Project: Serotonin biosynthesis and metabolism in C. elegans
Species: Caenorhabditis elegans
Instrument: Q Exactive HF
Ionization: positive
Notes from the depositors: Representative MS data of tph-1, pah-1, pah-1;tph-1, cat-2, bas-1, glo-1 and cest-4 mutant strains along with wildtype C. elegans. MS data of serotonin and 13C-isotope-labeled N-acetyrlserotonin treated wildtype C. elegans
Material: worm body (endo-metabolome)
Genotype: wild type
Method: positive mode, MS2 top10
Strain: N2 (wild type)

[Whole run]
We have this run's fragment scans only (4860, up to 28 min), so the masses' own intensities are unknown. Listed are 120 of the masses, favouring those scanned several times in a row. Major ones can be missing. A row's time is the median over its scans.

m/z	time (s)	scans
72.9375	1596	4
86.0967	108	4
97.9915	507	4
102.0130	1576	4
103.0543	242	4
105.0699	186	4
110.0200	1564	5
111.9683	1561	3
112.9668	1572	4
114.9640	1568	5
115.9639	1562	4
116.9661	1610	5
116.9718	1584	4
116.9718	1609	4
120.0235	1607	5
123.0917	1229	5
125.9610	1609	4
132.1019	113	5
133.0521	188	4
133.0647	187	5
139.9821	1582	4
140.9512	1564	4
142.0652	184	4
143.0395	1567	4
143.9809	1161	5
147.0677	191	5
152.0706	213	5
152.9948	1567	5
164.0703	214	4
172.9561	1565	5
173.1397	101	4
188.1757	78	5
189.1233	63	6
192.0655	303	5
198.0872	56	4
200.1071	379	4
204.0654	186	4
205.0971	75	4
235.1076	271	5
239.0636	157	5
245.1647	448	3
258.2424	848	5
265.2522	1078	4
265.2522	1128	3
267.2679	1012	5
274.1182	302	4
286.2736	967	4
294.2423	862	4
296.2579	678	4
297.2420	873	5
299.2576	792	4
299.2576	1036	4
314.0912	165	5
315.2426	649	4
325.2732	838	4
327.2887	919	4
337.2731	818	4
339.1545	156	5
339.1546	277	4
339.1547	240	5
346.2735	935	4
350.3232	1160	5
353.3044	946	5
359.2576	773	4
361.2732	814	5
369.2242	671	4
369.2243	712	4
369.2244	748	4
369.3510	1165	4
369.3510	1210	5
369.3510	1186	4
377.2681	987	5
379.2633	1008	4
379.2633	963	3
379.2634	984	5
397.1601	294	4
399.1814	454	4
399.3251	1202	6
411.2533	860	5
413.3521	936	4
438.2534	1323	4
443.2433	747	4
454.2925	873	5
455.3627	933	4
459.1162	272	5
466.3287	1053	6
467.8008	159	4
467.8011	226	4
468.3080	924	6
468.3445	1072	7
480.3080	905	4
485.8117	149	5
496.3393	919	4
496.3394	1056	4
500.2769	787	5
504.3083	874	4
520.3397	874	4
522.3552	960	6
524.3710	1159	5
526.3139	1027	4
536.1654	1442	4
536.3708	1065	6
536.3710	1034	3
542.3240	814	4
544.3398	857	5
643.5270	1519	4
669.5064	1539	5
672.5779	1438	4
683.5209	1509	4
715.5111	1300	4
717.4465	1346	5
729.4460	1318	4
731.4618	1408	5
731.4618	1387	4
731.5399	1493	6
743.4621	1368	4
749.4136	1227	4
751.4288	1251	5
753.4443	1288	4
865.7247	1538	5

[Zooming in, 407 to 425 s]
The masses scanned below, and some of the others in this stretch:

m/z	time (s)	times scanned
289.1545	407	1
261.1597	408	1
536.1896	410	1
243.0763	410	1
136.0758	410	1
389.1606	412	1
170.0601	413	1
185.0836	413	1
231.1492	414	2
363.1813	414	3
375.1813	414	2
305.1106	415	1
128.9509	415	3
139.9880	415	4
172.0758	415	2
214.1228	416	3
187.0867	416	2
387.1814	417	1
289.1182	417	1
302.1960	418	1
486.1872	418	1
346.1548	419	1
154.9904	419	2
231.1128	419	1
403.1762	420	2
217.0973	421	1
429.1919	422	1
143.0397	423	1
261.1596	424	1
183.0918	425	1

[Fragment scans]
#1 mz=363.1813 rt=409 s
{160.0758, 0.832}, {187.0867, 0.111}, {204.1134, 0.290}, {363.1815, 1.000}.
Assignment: C21H23N4O2+; most likely C21H22N4O2 as [M+H]+. No structure assigned. (p = 0.95).
Assigned peaks: 160.0758 = C10H10NO+; 187.0867 = C11H11N2O+; 204.1134 = C11H14N3O+; 363.1815 = C21H23N4O2+ (precursor)

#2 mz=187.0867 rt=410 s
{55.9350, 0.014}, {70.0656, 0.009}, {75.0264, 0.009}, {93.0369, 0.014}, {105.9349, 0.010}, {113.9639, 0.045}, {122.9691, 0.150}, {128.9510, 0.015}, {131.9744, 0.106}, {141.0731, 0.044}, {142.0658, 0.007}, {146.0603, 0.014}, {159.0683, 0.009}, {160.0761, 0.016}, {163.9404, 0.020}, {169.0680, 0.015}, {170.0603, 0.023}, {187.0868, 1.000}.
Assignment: Best ion formula, uncertain: C11H11N2O+. Another ion of the same compound would help confirm this.

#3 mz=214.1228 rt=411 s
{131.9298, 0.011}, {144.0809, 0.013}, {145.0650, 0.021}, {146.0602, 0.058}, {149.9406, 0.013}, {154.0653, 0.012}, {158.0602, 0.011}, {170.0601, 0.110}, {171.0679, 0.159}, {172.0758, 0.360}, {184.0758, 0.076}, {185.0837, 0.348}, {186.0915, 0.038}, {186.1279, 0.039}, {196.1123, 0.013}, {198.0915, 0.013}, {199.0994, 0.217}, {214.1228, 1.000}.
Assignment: Composition C14H16NO+; not identified further. (p = 0.99).
Assigned peaks: 145.0650 = C10H9O+; 146.0602 = C9H8NO+; 170.0601 = C11H8NO+; 171.0679 = C11H9NO+•; 172.0758 = C11H10NO+; 184.0758 = C12H10NO+; 185.0837 = C12H11NO+•; 186.0915 = C12H12NO+; 186.1279 = C13H16N+; 199.0994 = C13H13NO+•; 214.1228 = C14H16NO+ (precursor)

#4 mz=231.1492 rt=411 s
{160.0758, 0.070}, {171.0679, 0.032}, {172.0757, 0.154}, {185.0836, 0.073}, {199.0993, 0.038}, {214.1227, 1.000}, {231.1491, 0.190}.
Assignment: C14H19N2O+; most likely C14H18N2O as [M+H]+. No structure assigned. (p = 0.89).
Possible structures for C14H18N2O [M+H]+ (probability): 1-propyl-2,3,4,9-tetrahydro-1H-pyrido[3,4-b]indol-6-ol, CCCC1NCCc2c1[nH]c1ccc(O)cc21, p=0.08; 8-amino-6-ethyl-6,7,8,9-tetrahydro-5H-carbazol-3-ol, CCC1Cc2c([nH]c3ccc(O)cc23)C(N)C1, p=0.04; none of these, p=0.88
Assigned peaks: 160.0758 = C10H10NO+; 172.0757 = C11H10NO+; 214.1227 = C14H16NO+; 231.1491 = C14H19N2O+ (precursor)

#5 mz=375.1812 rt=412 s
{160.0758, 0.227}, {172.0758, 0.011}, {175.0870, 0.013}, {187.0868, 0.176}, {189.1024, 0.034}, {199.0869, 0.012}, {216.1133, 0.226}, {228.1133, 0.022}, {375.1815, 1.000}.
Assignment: C22H23N4O2+; most likely C22H22N4O2 as [M+H]+. No structure assigned. (p = 0.92).
Assigned peaks: 160.0758 = C10H10NO+; 172.0758 = C11H10NO+; 175.0870 = C10H11N2O+; 187.0868 = C11H11N2O+; 189.1024 = C11H13N2O+; 199.0869 = C12H11N2O+; 216.1133 = C12H14N3O+; 228.1133 = C13H14N3O+; 375.1815 = C22H23N4O2+ (precursor)

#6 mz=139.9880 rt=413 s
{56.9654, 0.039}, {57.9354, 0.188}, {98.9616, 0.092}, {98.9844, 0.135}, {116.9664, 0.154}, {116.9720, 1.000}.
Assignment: Reads as inorganic or metal-containing ion. (p = 0.80)

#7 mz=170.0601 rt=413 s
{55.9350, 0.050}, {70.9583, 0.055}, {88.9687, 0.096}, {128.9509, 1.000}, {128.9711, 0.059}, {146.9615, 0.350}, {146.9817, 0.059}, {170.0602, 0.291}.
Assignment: Composition C11H8NO+; not identified further. Some main peaks are unassigned, so the spectrum may be mixed.

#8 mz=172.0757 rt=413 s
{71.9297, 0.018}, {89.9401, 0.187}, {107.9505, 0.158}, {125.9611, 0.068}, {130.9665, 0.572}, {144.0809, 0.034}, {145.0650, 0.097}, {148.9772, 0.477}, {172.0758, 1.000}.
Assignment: Composition C11H10NO+; not identified further. May be an in-source fragment. Some main peaks are unassigned, so the spectrum may be mixed.

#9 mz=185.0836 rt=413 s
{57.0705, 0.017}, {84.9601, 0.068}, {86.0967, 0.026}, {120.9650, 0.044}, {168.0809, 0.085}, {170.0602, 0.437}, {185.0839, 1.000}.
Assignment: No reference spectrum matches. Candidate ion formulas, none certain: C9H14ClN2+, score 0.12.

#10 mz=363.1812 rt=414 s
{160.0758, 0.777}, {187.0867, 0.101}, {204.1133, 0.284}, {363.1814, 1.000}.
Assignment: C21H23N4O2+; most likely C21H22N4O2 as [M+H]+. No structure assigned. (p = 0.95).
Assigned peaks: 160.0758 = C10H10NO+; 187.0867 = C11H11N2O+; 204.1133 = C11H14N3O+; 363.1814 = C21H23N4O2+ (precursor)

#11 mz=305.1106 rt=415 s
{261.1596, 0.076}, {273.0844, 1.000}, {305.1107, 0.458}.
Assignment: Best ion formula, uncertain: C13H18N2NaO5+. (p = 0.77).
Assigned peaks: 273.0844 = C12H14N2NaO4+; 305.1107 = C13H18N2NaO5+ (precursor)

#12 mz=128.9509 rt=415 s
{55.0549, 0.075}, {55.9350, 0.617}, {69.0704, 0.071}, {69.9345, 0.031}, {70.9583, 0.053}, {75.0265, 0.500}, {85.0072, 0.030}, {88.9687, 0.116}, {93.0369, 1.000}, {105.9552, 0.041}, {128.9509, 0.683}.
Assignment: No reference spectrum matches. Formula: undetermined.

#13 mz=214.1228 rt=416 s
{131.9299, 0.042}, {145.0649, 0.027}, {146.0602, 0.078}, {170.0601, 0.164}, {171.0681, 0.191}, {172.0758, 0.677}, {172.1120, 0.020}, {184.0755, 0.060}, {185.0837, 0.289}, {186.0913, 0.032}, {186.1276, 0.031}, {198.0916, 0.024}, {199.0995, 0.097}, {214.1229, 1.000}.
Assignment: Appears at about the same time as scan 4, and together they fit one molecule, C14H18N2O, as [M+H]+ there and [M+H-NH3]+ here. So this ion is probably C14H16NO+.
Assigned peaks: 146.0602 = C9H8NO+; 170.0601 = C11H8NO+; 171.0681 = C11H9NO+•; 172.0758 = C11H10NO+; 184.0755 = C12H10NO+; 185.0837 = C12H11NO+•; 186.0913 = C12H12NO+; 186.1276 = C13H16N+; 199.0995 = C13H13NO+•; 214.1229 = C14H16NO+ (precursor)

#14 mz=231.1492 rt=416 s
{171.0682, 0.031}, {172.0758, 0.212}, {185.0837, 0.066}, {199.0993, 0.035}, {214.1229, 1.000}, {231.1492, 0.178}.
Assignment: C14H19N2O+; most likely C14H18N2O as [M+H]+. No structure assigned. (p = 0.89).
Possible structures for C14H18N2O [M+H]+ (probability): 1-propyl-2,3,4,9-tetrahydro-1H-pyrido[3,4-b]indol-6-ol, CCCC1NCCc2c1[nH]c1ccc(O)cc21, p=0.08; 8-amino-6-ethyl-6,7,8,9-tetrahydro-5H-carbazol-3-ol, CCC1Cc2c([nH]c3ccc(O)cc23)C(N)C1, p=0.04; none of these, p=0.88
Assigned peaks: 172.0758 = C11H10NO+; 214.1229 = C14H16NO+; 231.1492 = C14H19N2O+ (precursor)

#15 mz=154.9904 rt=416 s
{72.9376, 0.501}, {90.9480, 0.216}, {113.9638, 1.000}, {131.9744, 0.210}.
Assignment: Reads as inorganic or metal-containing ion. (p = 0.80)

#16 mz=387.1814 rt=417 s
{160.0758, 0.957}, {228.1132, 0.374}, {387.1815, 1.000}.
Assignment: C23H23N4O2+; most likely C23H22N4O2 as [M+H]+. No structure assigned. (p = 0.87).
Possible structures for C23H22N4O2 [M+H]+ (probability): COc1ccc2[nH]cc(CN3CCc4c(nc(-c5ccccc5)[nH]c4=O)C3)c2c1, p=0.35; COc1ccc2nc(C(=O)Nc3ccc4c(c3)nc3n4CCCCC3)ccc2c1, p=0.07; COc1ccc2[nH]cc(CN3CCc4nc(-c5ccccc5)[nH]c(=O)c4C3)c2c1, p=0.04; none of these, p=0.54
Assigned peaks: 160.0758 = C10H10NO+; 228.1132 = C13H14N3O+; 387.1815 = C23H23N4O2+ (precursor)

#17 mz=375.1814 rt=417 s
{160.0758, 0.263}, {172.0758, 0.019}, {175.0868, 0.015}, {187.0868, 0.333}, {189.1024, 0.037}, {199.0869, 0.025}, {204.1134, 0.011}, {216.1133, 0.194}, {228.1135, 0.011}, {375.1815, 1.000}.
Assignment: C22H23N4O2+; most likely C22H22N4O2 as [M+H]+. No structure assigned. (p = 0.92).
Assigned peaks: 160.0758 = C10H10NO+; 172.0758 = C11H10NO+; 175.0868 = C10H11N2O+; 187.0868 = C11H11N2O+; 189.1024 = C11H13N2O+; 199.0869 = C12H11N2O+; 216.1133 = C12H14N3O+; 375.1815 = C22H23N4O2+ (precursor)

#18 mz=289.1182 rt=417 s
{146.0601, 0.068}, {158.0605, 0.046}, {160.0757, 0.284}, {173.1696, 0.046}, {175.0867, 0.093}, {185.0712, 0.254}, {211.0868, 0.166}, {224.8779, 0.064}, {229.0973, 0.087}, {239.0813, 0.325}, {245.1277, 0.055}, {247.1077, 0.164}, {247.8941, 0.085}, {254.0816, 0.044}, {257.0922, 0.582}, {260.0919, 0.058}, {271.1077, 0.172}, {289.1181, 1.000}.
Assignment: C15H17N2O4+; most likely C15H16N2O4 as [M+H]+. No structure assigned. (p = 0.82).
Possible structures for C15H16N2O4 [M+H]+ (probability): COC(=O)C=CC(=O)NCCc1c[nH]c2ccc(O)cc12 (in silico), p=0.14; CC(=O)CC(=O)N(C=O)CCc1c[nH]c2ccc(O)cc12 (in silico), p=0.03; none of these, p=0.83
Assigned peaks: 146.0601 = C9H8NO+; 158.0605 = C10H8NO+; 160.0757 = C10H10NO+; 175.0867 = C10H11N2O+; 185.0712 = C11H9N2O+; 211.0868 = C13H11N2O+; 229.0973 = C13H13N2O2+; 239.0813 = C14H11N2O2+; 247.1077 = C13H15N2O3+; 254.0816 = C15H12NO3+; 257.0922 = C14H13N2O3+; 260.0919 = C14H14NO4+; 271.1077 = C15H15N2O3+; 289.1181 = C15H17N2O4+ (precursor)

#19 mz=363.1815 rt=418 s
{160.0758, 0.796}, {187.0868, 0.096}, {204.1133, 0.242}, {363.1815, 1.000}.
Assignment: C21H23N4O2+; most likely C21H22N4O2 as [M+H]+. No structure assigned. (p = 0.95).
Assigned peaks: 160.0758 = C10H10NO+; 187.0868 = C11H11N2O+; 204.1133 = C11H14N3O+; 363.1815 = C21H23N4O2+ (precursor)

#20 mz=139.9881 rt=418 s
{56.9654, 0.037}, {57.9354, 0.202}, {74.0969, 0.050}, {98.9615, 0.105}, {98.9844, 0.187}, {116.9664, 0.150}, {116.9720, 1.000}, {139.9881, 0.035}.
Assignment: Reads as inorganic or metal-containing ion. (p = 0.80)

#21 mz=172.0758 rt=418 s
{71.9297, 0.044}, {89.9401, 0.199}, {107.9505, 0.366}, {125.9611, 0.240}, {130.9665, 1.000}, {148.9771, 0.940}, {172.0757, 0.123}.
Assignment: Composition C11H10NO+; not identified further. May be an in-source fragment. Some main peaks are unassigned, so the spectrum may be mixed.

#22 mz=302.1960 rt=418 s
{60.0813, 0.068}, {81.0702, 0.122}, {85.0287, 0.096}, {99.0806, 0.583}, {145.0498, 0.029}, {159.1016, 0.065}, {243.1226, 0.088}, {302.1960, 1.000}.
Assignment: C15H28NO5+; most likely C15H27NO5 as [M+H]+. No structure assigned. (p = 0.94).
Possible structures for C15H27NO5 [M+H]+ (probability): CC1CCCC(CC(=O)OC(CC(=O)[O-])C[N+](C)(C)C)O1 (in silico), p=0.12; CCC1CCC(CC(=O)OC(CC(=O)[O-])C[N+](C)(C)C)O1 (in silico), p=0.03; none of these, p=0.85
Assigned peaks: 60.0813 = C3H10N+; 81.0702 = C6H9+; 85.0287 = C4H5O2+; 99.0806 = C6H11O+; 145.0498 = C6H9O4+; 159.1016 = C8H15O3+; 243.1226 = C12H19O5+; 302.1960 = C15H28NO5+ (precursor)

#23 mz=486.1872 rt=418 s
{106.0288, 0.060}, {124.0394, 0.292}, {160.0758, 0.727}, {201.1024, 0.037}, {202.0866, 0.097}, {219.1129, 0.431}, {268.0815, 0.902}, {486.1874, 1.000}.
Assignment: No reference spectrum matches. Candidate ion formulas, none certain: C24H28N3O8+, score 0.17. Fragments with one fitting formula: 124.0394 C6H6NO2+.

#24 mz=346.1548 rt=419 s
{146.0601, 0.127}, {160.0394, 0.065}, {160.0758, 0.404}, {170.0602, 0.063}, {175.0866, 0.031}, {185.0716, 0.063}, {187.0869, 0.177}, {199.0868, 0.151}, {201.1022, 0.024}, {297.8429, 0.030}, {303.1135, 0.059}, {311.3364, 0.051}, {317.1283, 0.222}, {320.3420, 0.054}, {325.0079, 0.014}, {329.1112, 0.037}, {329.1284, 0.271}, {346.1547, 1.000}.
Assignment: C21H20N3O2+; most likely C21H19N3O2 as [M+H]+. No structure assigned. (p = 0.82).
Assigned peaks: 146.0601 = C9H8NO+; 160.0394 = C9H6NO2+; 160.0758 = C10H10NO+; 170.0602 = C11H8NO+; 175.0866 = C10H11N2O+; 185.0716 = C11H9N2O+; 187.0869 = C11H11N2O+; 199.0868 = C12H11N2O+; 201.1022 = C12H13N2O+; 303.1135 = C19H15N2O2+; 317.1283 = C20H17N2O2+; 329.1284 = C21H17N2O2+; 346.1547 = C21H20N3O2+ (precursor)

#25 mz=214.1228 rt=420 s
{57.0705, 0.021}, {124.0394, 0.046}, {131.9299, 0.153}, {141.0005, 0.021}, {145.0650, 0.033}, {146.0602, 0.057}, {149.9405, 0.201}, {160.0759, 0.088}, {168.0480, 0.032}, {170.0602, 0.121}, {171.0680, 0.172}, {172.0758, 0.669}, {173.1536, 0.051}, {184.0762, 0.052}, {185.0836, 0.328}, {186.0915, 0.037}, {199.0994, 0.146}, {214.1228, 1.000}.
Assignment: Appears at about the same time as scan 4, and the two masses fit one molecule, C14H18N2O, as [M+H]+ there and [M+H-NH3]+ here. That would make the ion C14H16NO+.
Assigned peaks: 145.0650 = C10H9O+; 146.0602 = C9H8NO+; 160.0759 = C10H10NO+; 170.0602 = C11H8NO+; 171.0680 = C11H9NO+•; 172.0758 = C11H10NO+; 184.0762 = C12H10NO+; 185.0836 = C12H11NO+•; 186.0915 = C12H12NO+; 199.0994 = C13H13NO+•; 214.1228 = C14H16NO+ (precursor)

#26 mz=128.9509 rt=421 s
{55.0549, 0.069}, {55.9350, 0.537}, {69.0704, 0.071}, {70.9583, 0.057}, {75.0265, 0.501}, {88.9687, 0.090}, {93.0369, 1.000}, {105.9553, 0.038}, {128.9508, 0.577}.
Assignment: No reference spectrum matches. Formula: undetermined.

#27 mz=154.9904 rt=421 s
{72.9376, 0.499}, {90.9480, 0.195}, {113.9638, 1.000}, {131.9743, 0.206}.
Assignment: Reads as inorganic or metal-containing ion. (p = 0.80)

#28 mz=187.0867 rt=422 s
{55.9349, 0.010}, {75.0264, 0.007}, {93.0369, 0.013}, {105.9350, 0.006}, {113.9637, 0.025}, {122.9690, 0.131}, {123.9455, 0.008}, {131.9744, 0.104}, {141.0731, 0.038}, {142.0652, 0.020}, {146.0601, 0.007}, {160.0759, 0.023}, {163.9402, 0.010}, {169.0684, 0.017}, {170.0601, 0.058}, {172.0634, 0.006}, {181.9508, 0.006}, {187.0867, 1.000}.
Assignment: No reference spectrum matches. Formula: undetermined. Losses from the precursor: NH3 to 170.0601, HCN to 160.0759, CH3NO to 142.0652. Fragments with one fitting formula: 142.0652 C10H8N+.

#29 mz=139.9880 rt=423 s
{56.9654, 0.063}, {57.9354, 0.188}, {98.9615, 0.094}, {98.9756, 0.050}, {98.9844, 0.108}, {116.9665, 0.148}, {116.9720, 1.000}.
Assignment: Reads as inorganic or metal-containing ion. (p = 0.80)

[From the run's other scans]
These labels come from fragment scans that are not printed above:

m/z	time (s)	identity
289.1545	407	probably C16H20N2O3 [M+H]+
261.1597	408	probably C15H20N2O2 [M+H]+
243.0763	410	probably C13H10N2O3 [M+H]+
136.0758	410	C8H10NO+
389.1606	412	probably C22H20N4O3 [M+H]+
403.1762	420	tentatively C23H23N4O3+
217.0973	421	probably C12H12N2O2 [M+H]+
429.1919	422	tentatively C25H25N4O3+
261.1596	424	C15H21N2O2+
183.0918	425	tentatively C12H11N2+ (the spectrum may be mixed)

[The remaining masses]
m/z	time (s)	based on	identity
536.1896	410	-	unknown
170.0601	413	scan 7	probably C11H8NO+ (the spectrum may be mixed)
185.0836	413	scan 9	unknown
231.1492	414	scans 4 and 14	probably C14H18N2O [M+H]+
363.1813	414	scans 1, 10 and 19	probably C21H22N4O2 [M+H]+
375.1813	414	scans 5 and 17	probably C22H22N4O2 [M+H]+
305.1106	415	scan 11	tentatively C13H18N2NaO5+
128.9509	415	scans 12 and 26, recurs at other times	unknown (perhaps background, or a peak's tail)
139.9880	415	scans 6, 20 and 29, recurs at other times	probably an inorganic or metal-containing ion (perhaps background, or a peak's tail)
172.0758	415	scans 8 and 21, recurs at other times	probably C11H10NO+ (the spectrum may be mixed) (perhaps background, or a peak's tail)
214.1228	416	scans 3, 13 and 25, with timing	probably [M+H-NH3]+ of the molecule that gives 231.1492 (C14H18N2O)
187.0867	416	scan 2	tentatively C11H11N2O+
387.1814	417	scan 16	probably C23H22N4O2 [M+H]+
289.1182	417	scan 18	probably C15H16N2O4 [M+H]+
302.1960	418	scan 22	probably C15H27NO5 [M+H]+
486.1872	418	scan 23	unknown
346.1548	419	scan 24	probably C21H19N3O2 [M+H]+
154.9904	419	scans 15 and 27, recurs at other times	probably an inorganic or metal-containing ion (perhaps background, or a peak's tail)
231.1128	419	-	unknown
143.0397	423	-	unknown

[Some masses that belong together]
- At 414 s, 2 masses probably come from one molecule, C14H18N2O: 231.1492 [M+H]+ and 214.1228 [M+H-NH3]+.